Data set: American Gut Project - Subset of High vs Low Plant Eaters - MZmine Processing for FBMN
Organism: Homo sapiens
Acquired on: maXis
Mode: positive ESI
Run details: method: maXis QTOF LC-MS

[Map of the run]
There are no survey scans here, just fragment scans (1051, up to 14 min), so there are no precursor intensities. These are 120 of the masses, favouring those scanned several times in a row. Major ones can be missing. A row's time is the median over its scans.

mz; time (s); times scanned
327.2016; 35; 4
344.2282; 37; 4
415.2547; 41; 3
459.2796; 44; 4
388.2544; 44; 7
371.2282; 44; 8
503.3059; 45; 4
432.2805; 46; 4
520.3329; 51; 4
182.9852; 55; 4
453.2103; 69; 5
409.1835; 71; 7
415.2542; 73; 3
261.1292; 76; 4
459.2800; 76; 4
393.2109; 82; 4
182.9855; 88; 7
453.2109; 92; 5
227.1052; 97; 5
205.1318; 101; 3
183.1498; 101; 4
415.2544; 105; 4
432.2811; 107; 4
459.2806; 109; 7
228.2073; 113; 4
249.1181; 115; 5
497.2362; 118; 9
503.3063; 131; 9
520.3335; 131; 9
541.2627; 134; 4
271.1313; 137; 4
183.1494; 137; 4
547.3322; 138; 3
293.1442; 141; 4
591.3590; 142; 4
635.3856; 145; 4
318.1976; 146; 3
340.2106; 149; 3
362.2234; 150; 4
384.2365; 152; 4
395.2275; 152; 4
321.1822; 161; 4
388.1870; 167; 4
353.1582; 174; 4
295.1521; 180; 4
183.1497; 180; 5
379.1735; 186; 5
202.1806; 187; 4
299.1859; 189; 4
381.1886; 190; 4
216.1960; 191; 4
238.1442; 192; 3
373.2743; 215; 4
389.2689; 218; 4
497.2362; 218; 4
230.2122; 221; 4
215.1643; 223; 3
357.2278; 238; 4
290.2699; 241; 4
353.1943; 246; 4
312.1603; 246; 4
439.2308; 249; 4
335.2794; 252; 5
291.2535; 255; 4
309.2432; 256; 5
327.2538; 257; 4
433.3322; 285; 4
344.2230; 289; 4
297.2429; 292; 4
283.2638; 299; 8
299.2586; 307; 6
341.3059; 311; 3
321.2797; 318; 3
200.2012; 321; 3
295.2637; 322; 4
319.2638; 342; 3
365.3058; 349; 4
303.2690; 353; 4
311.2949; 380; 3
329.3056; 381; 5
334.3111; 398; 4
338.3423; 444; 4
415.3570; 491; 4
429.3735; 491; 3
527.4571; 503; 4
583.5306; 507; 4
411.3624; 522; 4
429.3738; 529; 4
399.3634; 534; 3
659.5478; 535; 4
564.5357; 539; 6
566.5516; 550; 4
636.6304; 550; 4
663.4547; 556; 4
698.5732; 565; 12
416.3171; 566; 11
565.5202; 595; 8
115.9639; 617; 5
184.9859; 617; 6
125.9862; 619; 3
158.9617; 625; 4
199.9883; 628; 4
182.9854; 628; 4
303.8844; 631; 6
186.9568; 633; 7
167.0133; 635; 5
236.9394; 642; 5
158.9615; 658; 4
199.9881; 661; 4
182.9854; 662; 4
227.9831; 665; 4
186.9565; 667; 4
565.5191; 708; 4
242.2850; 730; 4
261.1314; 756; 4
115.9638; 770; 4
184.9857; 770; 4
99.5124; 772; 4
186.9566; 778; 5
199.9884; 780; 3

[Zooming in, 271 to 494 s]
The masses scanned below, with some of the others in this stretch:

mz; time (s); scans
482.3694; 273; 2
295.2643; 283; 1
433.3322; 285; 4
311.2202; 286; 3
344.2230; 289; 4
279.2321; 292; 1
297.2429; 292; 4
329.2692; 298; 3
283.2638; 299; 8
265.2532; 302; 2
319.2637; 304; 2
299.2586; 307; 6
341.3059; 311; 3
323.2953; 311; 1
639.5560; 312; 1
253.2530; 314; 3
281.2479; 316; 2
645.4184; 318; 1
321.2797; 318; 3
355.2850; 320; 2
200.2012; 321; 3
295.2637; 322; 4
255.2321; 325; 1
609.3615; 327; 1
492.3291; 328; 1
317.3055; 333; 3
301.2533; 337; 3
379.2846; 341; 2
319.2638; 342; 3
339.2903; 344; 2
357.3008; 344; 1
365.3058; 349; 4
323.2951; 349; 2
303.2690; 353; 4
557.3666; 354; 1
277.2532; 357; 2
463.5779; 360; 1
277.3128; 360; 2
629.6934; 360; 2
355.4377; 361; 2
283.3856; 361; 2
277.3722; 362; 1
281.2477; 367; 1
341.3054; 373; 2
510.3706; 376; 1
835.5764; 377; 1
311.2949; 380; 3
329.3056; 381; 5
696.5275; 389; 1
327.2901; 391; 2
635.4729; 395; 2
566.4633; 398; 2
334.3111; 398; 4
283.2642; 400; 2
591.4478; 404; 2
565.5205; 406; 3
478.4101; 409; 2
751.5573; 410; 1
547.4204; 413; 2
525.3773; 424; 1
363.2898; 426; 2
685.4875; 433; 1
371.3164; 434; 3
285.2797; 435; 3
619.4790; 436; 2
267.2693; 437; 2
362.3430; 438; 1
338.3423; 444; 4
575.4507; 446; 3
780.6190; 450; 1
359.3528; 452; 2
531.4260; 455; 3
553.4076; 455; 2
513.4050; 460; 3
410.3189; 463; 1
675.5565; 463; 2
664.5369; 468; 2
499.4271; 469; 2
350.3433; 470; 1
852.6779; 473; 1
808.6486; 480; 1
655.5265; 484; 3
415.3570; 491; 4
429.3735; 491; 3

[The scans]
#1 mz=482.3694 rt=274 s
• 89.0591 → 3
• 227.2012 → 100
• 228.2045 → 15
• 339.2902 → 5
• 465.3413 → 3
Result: Likely CCCCCCCCCCCC(=O)OCCOCCOCCOCCOCCOCCO or a close isomer (C24H48O8, [M+NH4]+). Likely class: Fatty Acyls.
Assigned peaks:
227.2012 C14H27O2+
339.2902 C21H39O3+

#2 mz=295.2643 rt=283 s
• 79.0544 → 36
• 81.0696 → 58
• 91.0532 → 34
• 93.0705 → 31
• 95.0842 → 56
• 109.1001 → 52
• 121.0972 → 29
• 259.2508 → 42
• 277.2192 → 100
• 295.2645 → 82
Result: Ion formula probably C19H35O2+.

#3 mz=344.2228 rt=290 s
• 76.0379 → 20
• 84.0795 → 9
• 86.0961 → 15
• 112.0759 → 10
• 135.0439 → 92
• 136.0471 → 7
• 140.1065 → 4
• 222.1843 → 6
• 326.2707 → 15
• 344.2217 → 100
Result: Likely formula C21H29NO3 ([M+H]+, ion C21H30NO3+). This scan alone may not settle the call.
Assigned peaks:
86.0961 C5H12N+
112.0759 C6H10NO+
135.0439 C8H7O2+
140.1065 C8H14NO+
222.1843 C14H24NO+ loss of C7H6O2
344.2217 C21H30NO3+ precursor

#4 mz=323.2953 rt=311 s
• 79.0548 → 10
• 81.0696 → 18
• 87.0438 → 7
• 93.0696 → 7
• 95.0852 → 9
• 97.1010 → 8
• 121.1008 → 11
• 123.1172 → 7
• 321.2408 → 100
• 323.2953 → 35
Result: The ion is C21H39O2+. This scan alone may not settle the call.

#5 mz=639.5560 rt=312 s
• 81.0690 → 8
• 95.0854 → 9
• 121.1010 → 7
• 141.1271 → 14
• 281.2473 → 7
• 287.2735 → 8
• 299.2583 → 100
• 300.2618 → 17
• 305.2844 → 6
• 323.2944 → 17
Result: Ranked ion formulas (unconfirmed): C39H75O6+, score 0.74. The first would be C39H74O6 as [M+H]+. If C39H75O6+: assigned ions: 323.2944 C21H39O2+, 305.2844 C21H37O+, 299.2583 C18H35O3+, 287.2735 C21H35+, 281.2473 C18H33O2+, 141.1271 C9H17O+, 121.1010 C9H13+, 95.0854 C7H11+, 81.0690 C6H9+.

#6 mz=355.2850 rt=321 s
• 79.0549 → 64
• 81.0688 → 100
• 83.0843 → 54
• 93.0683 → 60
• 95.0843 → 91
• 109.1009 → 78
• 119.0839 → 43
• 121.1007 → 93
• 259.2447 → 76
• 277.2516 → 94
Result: The ion is C21H39O4+.

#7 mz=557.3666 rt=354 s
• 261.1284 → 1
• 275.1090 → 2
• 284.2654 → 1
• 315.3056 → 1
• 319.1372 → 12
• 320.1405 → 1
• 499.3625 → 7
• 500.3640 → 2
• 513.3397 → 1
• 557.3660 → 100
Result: Likely CCCCCCCCCCCCCCCC(=O)OCCOCCOCCOCCOCCOCC(=O)O or a close isomer (C28H54O9, [M+Na]+).
Assigned peaks:
275.1090 C10H20NaO7+
557.3660 C28H54NaO9+ precursor

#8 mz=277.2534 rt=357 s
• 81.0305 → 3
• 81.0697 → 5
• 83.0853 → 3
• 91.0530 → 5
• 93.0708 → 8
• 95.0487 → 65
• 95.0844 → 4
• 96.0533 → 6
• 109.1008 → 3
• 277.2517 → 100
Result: Ion formula probably C19H33O+. This ion alone may not settle the call.
Assigned peaks:
81.0697 C6H9+ loss of C13H24O
83.0853 C6H11+ loss of C13H22O
93.0708 C7H9+ loss of C12H24O
95.0487 C6H7O+ loss of C13H26
109.1008 C8H13+ loss of C11H20O
277.2517 C19H33O+ precursor

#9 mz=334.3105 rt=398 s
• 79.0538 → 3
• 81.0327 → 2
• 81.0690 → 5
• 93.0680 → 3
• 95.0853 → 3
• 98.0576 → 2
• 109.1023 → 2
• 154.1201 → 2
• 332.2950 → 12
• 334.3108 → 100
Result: The ion is C22H40NO+.

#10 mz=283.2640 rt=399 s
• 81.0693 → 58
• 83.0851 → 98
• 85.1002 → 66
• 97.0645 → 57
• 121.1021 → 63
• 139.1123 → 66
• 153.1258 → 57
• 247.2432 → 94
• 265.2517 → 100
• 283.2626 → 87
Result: The ion is C18H35O2+. May be an in-source fragment.
Assigned peaks:
81.0693 C6H9+
83.0851 C6H11+
85.1002 C6H13+ loss of C12H22O2
97.0645 C6H9O+ loss of C12H26O
121.1021 C9H13+
139.1123 C9H15O+ loss of C9H20O
247.2432 C18H31+ loss of 2 H2O
265.2517 C18H33O+ loss of H2O
283.2626 C18H35O2+ precursor

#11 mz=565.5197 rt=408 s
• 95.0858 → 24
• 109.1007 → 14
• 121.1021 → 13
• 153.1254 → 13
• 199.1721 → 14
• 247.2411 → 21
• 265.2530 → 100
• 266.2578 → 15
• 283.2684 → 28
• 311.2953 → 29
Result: The ion is C36H69O4+.
Assigned peaks:
95.0858 C7H11+
109.1007 C8H13+
121.1021 C9H13+
247.2411 C18H31+
265.2530 C18H33O+
311.2953 C20H39O2+

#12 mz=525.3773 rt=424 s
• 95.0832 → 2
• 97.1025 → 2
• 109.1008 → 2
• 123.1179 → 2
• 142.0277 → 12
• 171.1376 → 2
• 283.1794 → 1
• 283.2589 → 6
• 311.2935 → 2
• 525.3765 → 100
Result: Ion formula probably C28H54NaO7+. This ion alone may not settle the call.

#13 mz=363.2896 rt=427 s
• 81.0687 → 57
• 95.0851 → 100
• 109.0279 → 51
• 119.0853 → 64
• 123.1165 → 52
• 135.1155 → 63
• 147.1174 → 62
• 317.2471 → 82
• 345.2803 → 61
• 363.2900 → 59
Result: Ion formula probably C23H39O3+.
Assigned peaks:
95.0851 C7H11+
109.0279 C6H5O2+
119.0853 C9H11+
123.1165 C9H15+
147.1174 C11H15+
317.2471 C21H33O2+ loss of C2H6O
345.2803 C23H37O2+ loss of H2O
363.2900 C23H39O3+ precursor

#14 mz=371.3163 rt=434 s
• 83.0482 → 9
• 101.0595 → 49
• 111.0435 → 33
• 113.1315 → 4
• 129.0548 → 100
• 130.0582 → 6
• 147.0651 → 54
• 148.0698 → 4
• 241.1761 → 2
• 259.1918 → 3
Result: C22H42O4, [M+H]+: Di(2-ethylhexyl) adipate or an isomer (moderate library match). CCCCC(CC)COC(=O)CCCCC(=O)OCC(CC)CCCC. (Fatty Acyls).
Assigned peaks:
83.0482 C5H7O+
101.0595 C5H9O2+
111.0435 C6H7O2+
129.0548 C6H9O3+
147.0651 C6H11O4+
259.1918 C14H27O4+ loss of C8H16

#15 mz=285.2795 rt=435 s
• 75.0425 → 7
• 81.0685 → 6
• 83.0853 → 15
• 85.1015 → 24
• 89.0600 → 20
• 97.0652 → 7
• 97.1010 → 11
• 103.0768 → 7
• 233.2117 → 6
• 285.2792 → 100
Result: Likely formula C18H36O2 ([M+H]+, ion C18H37O2+). Likely class: Fatty Acyls.
Possible structures for C18H36O2 [M+H]+ (probability):
stearic acid, CCCCCCCCCCCCCCCCCC(=O)O, p=0.28
not listed, p=0.72
Assigned peaks:
83.0853 C6H11+
85.1015 C6H13+
97.0652 C6H9O+
97.1010 C7H13+ loss of C11H24O2
285.2792 C18H37O2+ precursor

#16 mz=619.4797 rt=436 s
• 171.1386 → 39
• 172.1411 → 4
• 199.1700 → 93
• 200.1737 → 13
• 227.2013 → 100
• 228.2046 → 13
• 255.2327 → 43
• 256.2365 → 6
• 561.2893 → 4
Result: Ion formula probably C34H67O9+. This ion alone may not settle the call.
Assigned peaks:
171.1386 C10H19O2+
199.1700 C12H23O2+
227.2013 C14H27O2+
255.2327 C16H31O2+

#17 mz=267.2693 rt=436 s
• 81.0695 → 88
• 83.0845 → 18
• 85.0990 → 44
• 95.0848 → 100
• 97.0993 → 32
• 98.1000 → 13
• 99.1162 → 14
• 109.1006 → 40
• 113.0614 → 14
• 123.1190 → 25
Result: Tentatively the lipid FA 18:0 (C18H36O2, [M+H-H2O]+). This ion alone may not settle the call.
Assigned peaks:
81.0695 C6H9+ loss of C12H26O
83.0845 C6H11+ loss of C12H24O
95.0848 C7H11+ loss of C11H24O
99.1162 C7H15+ loss of C11H20O
109.1006 C8H13+ loss of C10H22O

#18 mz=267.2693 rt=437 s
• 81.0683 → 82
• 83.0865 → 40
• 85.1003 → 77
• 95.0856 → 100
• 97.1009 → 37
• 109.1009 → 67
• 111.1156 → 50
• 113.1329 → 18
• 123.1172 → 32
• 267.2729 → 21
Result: The ion is C18H35O+.
Possible structures for C18H36O2 [M+H-H2O]+ (probability):
stearic acid, CCCCCCCCCCCCCCCCCC(=O)O, p=0.10
not listed, p=0.90
Assigned peaks:
83.0865 C6H11+ loss of C12H24O
85.1003 C6H13+ loss of C12H22O
95.0856 C7H11+ loss of C11H24O
97.1009 C7H13+ loss of C11H22O
109.1009 C8H13+ loss of C10H22O
113.1329 C8H17+ loss of C10H18O
123.1172 C9H15+ loss of C9H20O

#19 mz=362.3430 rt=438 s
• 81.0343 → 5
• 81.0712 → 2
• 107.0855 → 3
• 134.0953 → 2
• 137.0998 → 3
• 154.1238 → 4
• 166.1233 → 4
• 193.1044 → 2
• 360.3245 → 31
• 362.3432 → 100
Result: Ion formula probably C24H44NO+.

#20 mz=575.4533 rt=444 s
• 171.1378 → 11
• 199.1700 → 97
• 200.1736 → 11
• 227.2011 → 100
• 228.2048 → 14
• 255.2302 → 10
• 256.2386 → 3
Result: Likely CCCCCCCCCCCC(=O)OCCOCCOCCOCCOCCOC(=O)CCCCCCCCC or a close isomer (C32H62O8, [M+H]+). Likely class: Glycerolipids.
Assigned peaks:
171.1378 C10H19O2+
199.1700 C12H23O2+
227.2011 C14H27O2+
255.2302 C16H31O2+

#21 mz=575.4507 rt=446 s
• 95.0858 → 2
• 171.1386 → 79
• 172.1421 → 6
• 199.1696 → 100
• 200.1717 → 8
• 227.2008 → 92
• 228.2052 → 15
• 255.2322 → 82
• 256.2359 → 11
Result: Likely CCCCCCCCCCCC(=O)OCCOCCOCCOCCOCCOC(=O)CCCCCCCCC or a close isomer (C32H62O8, [M+H]+). Likely class: Glycerolipids.
Assigned peaks:
171.1386 C10H19O2+
199.1696 C12H23O2+
227.2008 C14H27O2+
255.2322 C16H31O2+

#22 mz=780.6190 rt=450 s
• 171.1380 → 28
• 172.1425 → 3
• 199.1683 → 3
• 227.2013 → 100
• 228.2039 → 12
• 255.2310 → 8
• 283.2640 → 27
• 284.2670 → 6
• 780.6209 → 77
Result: Ion formula probably C42H86NO11+.
Possible structures for C42H82O11 [M+NH4]+ (probability):
CCCCCCCCCCCCCC(=O)OCCOCCOCCOCCOCCOCCOCCOCCOC(=O)CCCCCCCCCCC (in silico), p=0.14
not listed, p=0.86
Assigned peaks:
171.1380 C10H19O2+
227.2013 C14H27O2+
255.2310 C16H31O2+
283.2640 C18H35O2+
780.6209 C42H86NO11+ precursor

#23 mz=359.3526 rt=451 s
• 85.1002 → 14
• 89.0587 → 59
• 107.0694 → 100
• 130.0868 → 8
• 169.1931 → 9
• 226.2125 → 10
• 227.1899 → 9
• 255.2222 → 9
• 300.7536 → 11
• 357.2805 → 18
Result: Likely formula C22H46O3 ([M+H]+, ion C22H47O3+). This scan alone may not settle the call.
Possible structures for C22H46O3 [M+H]+ (probability):
2-(2-octadecoxyethoxy)ethanol, CCCCCCCCCCCCCCCCCCOCCOCCO, p=0.39
2-[2-(16-methylheptadecoxy)ethoxy]ethanol, CC(C)CCCCCCCCCCCCCCCOCCOCCO, p=0.04
not listed, p=0.57
Assigned peaks:
85.1002 C6H13+
107.0694 C4H11O3+

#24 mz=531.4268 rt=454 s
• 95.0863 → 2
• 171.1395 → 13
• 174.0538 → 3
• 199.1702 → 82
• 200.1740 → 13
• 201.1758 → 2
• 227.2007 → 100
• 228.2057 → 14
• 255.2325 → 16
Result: Ion formula probably C30H59O7+.
Possible structures for C30H58O7 [M+H]+ (probability):
CCCCCCCCCCCC(=O)OCCOCCOCCOCCOC(=O)CCCCCCCCC, p=0.48
not listed, p=0.52
Assigned peaks:
199.1702 C12H23O2+
227.2007 C14H27O2+
255.2325 C16H31O2+

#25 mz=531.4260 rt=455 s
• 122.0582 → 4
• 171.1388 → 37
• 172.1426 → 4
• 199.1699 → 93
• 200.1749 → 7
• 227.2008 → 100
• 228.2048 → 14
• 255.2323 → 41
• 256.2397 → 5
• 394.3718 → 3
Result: Ion formula probably C30H59O7+.
Possible structures for C30H58O7 [M+H]+ (probability):
CCCCCCCCCCCC(=O)OCCOCCOCCOCCOC(=O)CCCCCCCCC, p=0.48
not listed, p=0.52
Assigned peaks:
171.1388 C10H19O2+
199.1699 C12H23O2+
227.2008 C14H27O2+
255.2323 C16H31O2+

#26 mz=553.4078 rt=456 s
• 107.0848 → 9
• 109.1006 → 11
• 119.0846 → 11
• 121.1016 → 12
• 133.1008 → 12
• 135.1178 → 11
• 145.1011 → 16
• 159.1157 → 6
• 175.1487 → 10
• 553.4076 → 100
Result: Fragments with one fitting formula: 145.1011 C11H13+, 135.1178 C10H15+, 133.1008 C10H13+, 121.1016 C9H13+, 109.1006 C8H13+, 107.0848 C8H11+. Ranked ion formulas (unconfirmed): C30H58NaO7+, score 0.16.

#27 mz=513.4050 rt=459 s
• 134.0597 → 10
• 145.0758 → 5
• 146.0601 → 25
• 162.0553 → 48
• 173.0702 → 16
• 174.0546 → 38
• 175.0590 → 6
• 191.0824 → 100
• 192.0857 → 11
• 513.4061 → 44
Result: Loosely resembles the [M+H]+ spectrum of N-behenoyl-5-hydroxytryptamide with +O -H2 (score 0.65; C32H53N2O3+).

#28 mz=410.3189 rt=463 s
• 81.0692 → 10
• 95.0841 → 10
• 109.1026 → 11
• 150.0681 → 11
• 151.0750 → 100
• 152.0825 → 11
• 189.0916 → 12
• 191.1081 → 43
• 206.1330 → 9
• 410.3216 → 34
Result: Fragments with one fitting formula: 81.0692 C6H9+.

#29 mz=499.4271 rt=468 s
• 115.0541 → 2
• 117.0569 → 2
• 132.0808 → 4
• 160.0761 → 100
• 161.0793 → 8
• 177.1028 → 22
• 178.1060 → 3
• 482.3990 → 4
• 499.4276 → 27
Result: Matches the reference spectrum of N-behenoyl-5-hydroxytryptamide. Formula C32H54N2O2, ion [M+H]+, structure CCCCCCCCCCCCCCCCCCCCCC(=O)NCCc1c[nH]c2ccc(O)cc12. The spectrum does not place double bonds or branches.
Assigned peaks:
115.0541 C9H7+
132.0808 C9H10N+
160.0761 C10H10NO+
177.1028 C10H13N2O+
482.3990 C32H52NO2+ loss of NH3
499.4276 C32H55N2O2+ precursor

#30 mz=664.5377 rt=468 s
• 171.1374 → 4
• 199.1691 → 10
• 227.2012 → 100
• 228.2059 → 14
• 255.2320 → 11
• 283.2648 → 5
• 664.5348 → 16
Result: Tentatively CCCCCCCCCCCCCCCC(=O)OCCOCCOCCOCCOCCOCCOC(=O)CCCCCCC or a related isomer (C36H70O9, [M+NH4]+).
Possible structures for C36H70O9 [M+NH4]+ (probability):
CCCCCCCCCCCCCCCC(=O)OCCOCCOCCOCCOCCOCCOC(=O)CCCCCCC, p=0.26
CCCCCCCCCCCC(=O)OCCOCCOCCOCCOCCOCCOC(=O)CCCCCCCCCCC, p=0.26
CCCCCCCCCCCCCC(=O)OCCOCCOCCOCCOCCOCCOC(=O)CCCCCCCCC (in silico), p=0.04
not listed, p=0.44
Assigned peaks:
199.1691 C12H23O2+
227.2012 C14H27O2+
255.2320 C16H31O2+
283.2648 C18H35O2+
664.5348 C36H74NO9+ precursor

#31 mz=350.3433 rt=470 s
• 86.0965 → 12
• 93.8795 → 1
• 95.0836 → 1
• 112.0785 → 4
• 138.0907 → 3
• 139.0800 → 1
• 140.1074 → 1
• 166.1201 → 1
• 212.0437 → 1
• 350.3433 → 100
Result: Ion formula probably C23H44NO+.
Assigned peaks:
86.0965 C5H12N+
138.0907 C8H12NO+
140.1074 C8H14NO+
350.3433 C23H44NO+ precursor

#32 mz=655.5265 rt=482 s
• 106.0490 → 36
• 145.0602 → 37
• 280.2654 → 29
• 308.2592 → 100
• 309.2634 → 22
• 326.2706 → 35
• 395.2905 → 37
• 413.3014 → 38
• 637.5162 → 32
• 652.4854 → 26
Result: Likely formula C37H70N2O7 ([M+H]+, ion C37H71N2O7+).
Possible structures for C37H70N2O7 [M+H]+ (probability):
CC(C)CCCCCCCCCCCC(=O)OC(CCCCCCCCCCCC(C)C)CC(=O)NCC(=O)NC(CO)C(=O)O, p=0.45
NAGlySer 15:0/17:0, CCCCCCCCCCCCCCC(=O)OC(CCCCCCCC)CCCCCCCC(=O)NCC(=O)NC(CO)C(=O)O, p=0.07
not listed, p=0.48
Assigned peaks:
106.0490 C3H8NO3+
145.0602 C5H9N2O3+
308.2592 C19H34NO2+
326.2706 C19H36NO3+
395.2905 C22H39N2O4+
413.3014 C22H41N2O5+
637.5162 C37H69N2O6+ loss of H2O

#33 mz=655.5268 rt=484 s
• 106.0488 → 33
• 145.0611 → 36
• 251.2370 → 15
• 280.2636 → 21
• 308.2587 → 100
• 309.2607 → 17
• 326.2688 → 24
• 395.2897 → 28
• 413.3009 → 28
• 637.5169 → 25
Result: Likely formula C37H70N2O7 ([M+H]+, ion C37H71N2O7+). Likely class: Carboxylic acids and derivatives.
Possible structures for C37H70N2O7 [M+H]+ (probability):
CC(C)CCCCCCCCCCCC(=O)OC(CCCCCCCCCCCC(C)C)CC(=O)NCC(=O)NC(CO)C(=O)O, p=0.49
NAGlySer 15:0/17:0, CCCCCCCCCCCCCCC(=O)OC(CCCCCCCC)CCCCCCCC(=O)NCC(=O)NC(CO)C(=O)O, p=0.05
not listed, p=0.46
Assigned peaks:
106.0488 C3H8NO3+
145.0611 C5H9N2O3+
251.2370 C17H31O+
280.2636 C18H34NO+
308.2587 C19H34NO2+
326.2688 C19H36NO3+
395.2897 C22H39N2O4+
413.3009 C22H41N2O5+
637.5169 C37H69N2O6+ loss of H2O

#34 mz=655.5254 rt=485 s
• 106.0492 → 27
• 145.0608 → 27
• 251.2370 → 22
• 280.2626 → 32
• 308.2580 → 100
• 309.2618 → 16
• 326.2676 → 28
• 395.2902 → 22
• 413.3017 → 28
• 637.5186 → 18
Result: Likely formula C37H70N2O7 ([M+H]+, ion C37H71N2O7+). Likely class: Carboxylic acids and derivatives.
Possible structures for C37H70N2O7 [M+H]+ (probability):
CC(C)CCCCCCCCCCCC(=O)OC(CCCCCCCCCCCC(C)C)CC(=O)NCC(=O)NC(CO)C(=O)O, p=0.49
NAGlySer 15:0/17:0, CCCCCCCCCCCCCCC(=O)OC(CCCCCCCC)CCCCCCCC(=O)NCC(=O)NC(CO)C(=O)O, p=0.05
not listed, p=0.46
Assigned peaks:
106.0492 C3H8NO3+
145.0608 C5H9N2O3+
251.2370 C17H31O+
280.2626 C18H34NO+
308.2580 C19H34NO2+
326.2676 C19H36NO3+
395.2902 C22H39N2O4+
413.3017 C22H41N2O5+
637.5186 C37H69N2O6+ loss of H2O

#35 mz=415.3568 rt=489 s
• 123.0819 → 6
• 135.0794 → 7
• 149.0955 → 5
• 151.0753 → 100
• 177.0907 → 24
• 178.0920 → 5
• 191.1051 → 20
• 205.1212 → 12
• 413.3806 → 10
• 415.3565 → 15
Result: Ion formula probably C28H47O2+.
Possible structures for C28H46O2 [M+H]+ (probability):
CC(C)=CCCC(C)CCCC(C)CCCC1(C)CCc2cc(O)c(C)c(C)c2O1, p=0.25
CC(C)=CCCC(C)CCCC(C)CCCC1(C)CCc2c(C)c(O)cc(C)c2O1, p=0.13
not listed, p=0.62
Assigned peaks:
135.0794 C9H11O+
149.0955 C10H13O+
151.0753 C9H11O2+
177.0907 C11H13O2+
205.1212 C13H17O2+
415.3565 C28H47O2+ precursor

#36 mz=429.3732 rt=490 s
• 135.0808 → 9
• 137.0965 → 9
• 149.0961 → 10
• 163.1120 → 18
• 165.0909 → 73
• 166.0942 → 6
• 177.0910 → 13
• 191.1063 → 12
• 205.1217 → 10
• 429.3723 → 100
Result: The ion is C29H49O2+. Likely class: Prenol lipids.
Assigned peaks:
135.0808 C9H11O+
137.0965 C9H13O+
149.0961 C10H13O+
163.1120 C11H15O+
165.0909 C10H13O2+
177.0910 C11H13O2+
191.1063 C12H15O2+
205.1217 C13H17O2+
429.3723 C29H49O2+ precursor

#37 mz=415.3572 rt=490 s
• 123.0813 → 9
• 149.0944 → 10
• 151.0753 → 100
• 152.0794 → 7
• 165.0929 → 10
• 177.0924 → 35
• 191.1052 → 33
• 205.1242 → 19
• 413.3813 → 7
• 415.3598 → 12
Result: The ion is C28H47O2+. This scan alone may not settle the call.

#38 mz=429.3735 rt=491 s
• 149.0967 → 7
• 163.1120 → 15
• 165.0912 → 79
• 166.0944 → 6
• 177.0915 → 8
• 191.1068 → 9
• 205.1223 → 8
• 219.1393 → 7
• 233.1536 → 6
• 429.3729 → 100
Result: The ion is C29H49O2+. Likely class: Prenol lipids.
Assigned peaks:
149.0967 C10H13O+
163.1120 C11H15O+
165.0912 C10H13O2+
177.0915 C11H13O2+
191.1068 C12H15O2+
205.1223 C13H17O2+
219.1393 C14H19O2+
233.1536 C15H21O2+ loss of C14H28
429.3729 C29H49O2+ precursor

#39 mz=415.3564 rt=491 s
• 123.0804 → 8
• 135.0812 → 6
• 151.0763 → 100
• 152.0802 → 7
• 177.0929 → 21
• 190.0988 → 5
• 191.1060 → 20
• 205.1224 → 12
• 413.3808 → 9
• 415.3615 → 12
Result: Ion formula probably C28H47O2+.
Possible structures for C28H46O2 [M+H]+ (probability):
CC(C)=CCCC(C)CCCC(C)CCCC1(C)CCc2cc(O)c(C)c(C)c2O1, p=0.25
CC(C)=CCCC(C)CCCC(C)CCCC1(C)CCc2c(C)c(O)cc(C)c2O1, p=0.13
not listed, p=0.62
Assigned peaks:
123.0804 C8H11O+
135.0812 C9H11O+
151.0763 C9H11O2+
191.1060 C12H15O2+
205.1224 C13H17O2+
415.3615 C28H47O2+ precursor

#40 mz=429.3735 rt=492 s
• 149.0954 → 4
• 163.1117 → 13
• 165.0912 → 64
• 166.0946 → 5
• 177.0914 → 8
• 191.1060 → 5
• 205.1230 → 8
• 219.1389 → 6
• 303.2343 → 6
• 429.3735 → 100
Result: The ion is C29H49O2+. Likely class: Prenol lipids.
Assigned peaks:
149.0954 C10H13O+
163.1117 C11H15O+
165.0912 C10H13O2+
177.0914 C11H13O2+
191.1060 C12H15O2+
205.1230 C13H17O2+
219.1389 C14H19O2+
429.3735 C29H49O2+ precursor

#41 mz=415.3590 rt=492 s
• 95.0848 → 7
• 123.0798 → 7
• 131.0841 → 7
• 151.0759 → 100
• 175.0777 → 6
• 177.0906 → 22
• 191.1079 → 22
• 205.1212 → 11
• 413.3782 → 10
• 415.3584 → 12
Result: The ion is C28H47O2+.
Possible structures for C28H46O2 [M+H]+ (probability):
CC(C)=CCCC(C)CCCC(C)CCCC1(C)CCc2cc(O)c(C)c(C)c2O1, p=0.14
CC(C)=CCCC(C)CCCC(C)CCCC1(C)CCc2c(C)c(O)cc(C)c2O1, p=0.07
not listed, p=0.79
Assigned peaks:
95.0848 C7H11+
123.0798 C8H11O+
151.0759 C9H11O2+
177.0906 C11H13O2+
205.1212 C13H17O2+
415.3584 C28H47O2+ precursor

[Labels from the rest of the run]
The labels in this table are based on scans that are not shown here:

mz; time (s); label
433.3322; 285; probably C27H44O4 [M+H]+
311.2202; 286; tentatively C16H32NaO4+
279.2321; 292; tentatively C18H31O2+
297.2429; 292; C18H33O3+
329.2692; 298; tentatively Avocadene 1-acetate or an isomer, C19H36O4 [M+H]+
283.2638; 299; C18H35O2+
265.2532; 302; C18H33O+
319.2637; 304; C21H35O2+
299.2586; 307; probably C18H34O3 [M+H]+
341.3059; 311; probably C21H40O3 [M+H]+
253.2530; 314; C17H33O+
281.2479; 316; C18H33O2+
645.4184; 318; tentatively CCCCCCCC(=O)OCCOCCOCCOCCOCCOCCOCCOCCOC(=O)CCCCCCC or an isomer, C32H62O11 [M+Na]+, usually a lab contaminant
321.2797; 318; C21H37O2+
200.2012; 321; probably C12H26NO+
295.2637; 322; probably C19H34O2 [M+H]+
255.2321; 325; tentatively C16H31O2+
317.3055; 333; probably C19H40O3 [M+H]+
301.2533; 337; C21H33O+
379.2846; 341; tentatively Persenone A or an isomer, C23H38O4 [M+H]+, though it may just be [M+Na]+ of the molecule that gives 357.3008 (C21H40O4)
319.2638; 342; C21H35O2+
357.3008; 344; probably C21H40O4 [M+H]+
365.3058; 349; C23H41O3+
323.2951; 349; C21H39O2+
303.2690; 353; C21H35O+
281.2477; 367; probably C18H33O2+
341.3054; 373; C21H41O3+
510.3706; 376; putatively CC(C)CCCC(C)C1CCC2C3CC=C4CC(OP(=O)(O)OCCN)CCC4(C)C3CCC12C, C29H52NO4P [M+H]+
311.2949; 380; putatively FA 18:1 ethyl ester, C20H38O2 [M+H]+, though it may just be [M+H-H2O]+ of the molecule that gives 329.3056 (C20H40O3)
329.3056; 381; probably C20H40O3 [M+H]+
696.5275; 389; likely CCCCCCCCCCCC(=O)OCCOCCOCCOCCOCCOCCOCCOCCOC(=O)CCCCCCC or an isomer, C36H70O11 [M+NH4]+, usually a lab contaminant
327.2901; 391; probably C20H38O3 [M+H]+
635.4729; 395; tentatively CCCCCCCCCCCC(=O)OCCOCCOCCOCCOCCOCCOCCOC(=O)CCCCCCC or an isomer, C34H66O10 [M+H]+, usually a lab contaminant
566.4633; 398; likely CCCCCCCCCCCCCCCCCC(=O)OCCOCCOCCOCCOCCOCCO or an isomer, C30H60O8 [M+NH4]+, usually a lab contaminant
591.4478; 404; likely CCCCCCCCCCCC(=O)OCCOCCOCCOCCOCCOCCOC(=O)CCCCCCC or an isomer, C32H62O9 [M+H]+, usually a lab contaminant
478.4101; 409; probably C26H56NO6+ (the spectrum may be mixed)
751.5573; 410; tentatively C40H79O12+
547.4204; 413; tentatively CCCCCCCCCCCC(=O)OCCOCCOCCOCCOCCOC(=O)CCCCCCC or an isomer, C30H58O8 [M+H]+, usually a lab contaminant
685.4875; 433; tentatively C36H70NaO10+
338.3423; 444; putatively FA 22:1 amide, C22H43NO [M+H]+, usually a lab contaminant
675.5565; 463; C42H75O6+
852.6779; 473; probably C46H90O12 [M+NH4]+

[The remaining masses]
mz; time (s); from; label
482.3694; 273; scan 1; likely CCCCCCCCCCCC(=O)OCCOCCOCCOCCOCCOCCO or an isomer, C24H48O8 [M+NH4]+, usually a lab contaminant
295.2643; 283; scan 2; tentatively C19H35O2+
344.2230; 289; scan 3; probably C21H29NO3 [M+H]+
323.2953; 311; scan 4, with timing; probably [M+H-H2O]+ of the molecule that gives 341.3059 (C21H40O3)
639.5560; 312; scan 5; no label
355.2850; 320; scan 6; probably C21H39O4+
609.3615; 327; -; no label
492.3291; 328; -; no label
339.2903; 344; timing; probably [M+H-H2O]+ of the molecule that gives 357.3008 (C21H40O4)
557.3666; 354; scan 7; likely CCCCCCCCCCCCCCCC(=O)OCCOCCOCCOCCOCCOCC(=O)O or an isomer, C28H54O9 [M+Na]+, usually a lab contaminant
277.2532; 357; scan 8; tentatively C19H33O+
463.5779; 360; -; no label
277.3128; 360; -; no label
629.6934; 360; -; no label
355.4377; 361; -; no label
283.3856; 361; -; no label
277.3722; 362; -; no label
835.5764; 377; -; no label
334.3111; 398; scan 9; probably C22H40NO+
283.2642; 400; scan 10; C18H35O2+
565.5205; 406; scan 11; C36H69O4+
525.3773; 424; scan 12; tentatively C28H54NaO7+
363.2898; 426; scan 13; tentatively C23H39O3+
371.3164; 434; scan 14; tentatively Di(2-ethylhexyl) adipate or an isomer, C22H42O4 [M+H]+, usually a lab contaminant
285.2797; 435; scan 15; probably C18H36O2 [M+H]+
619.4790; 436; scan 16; tentatively C34H67O9+
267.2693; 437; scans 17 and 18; tentatively FA 18:0, C18H36O2 [M+H-H2O]+
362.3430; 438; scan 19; tentatively C24H44NO+
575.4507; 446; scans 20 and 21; likely CCCCCCCCCCCC(=O)OCCOCCOCCOCCOCCOC(=O)CCCCCCCCC or an isomer, C32H62O8 [M+H]+, usually a lab contaminant
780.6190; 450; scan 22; tentatively C42H86NO11+
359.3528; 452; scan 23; probably C22H46O3 [M+H]+
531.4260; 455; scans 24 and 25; tentatively C30H59O7+
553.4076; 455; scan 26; no label
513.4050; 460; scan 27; no label
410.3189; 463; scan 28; no label
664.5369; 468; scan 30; tentatively CCCCCCCCCCCCCCCC(=O)OCCOCCOCCOCCOCCOCCOC(=O)CCCCCCC or an isomer, C36H70O9 [M+NH4]+, usually a lab contaminant
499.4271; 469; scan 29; putatively N-behenoyl-5-hydroxytryptamide or an isomer, C32H54N2O2 [M+H]+
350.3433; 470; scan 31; tentatively C23H44NO+
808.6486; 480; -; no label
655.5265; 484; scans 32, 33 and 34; probably C37H70N2O7 [M+H]+
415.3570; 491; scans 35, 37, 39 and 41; tentatively C28H47O2+
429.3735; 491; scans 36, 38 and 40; C29H49O2+

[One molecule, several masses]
- At 311 s, 2 masses probably come from one molecule, C21H40O3: 341.3059 [M+H]+ and 323.2953 [M+H-H2O]+.
- At 344 s, 2 masses probably come from one molecule, C21H40O4: 357.3008 [M+H]+ and 339.2903 [M+H-H2O]+.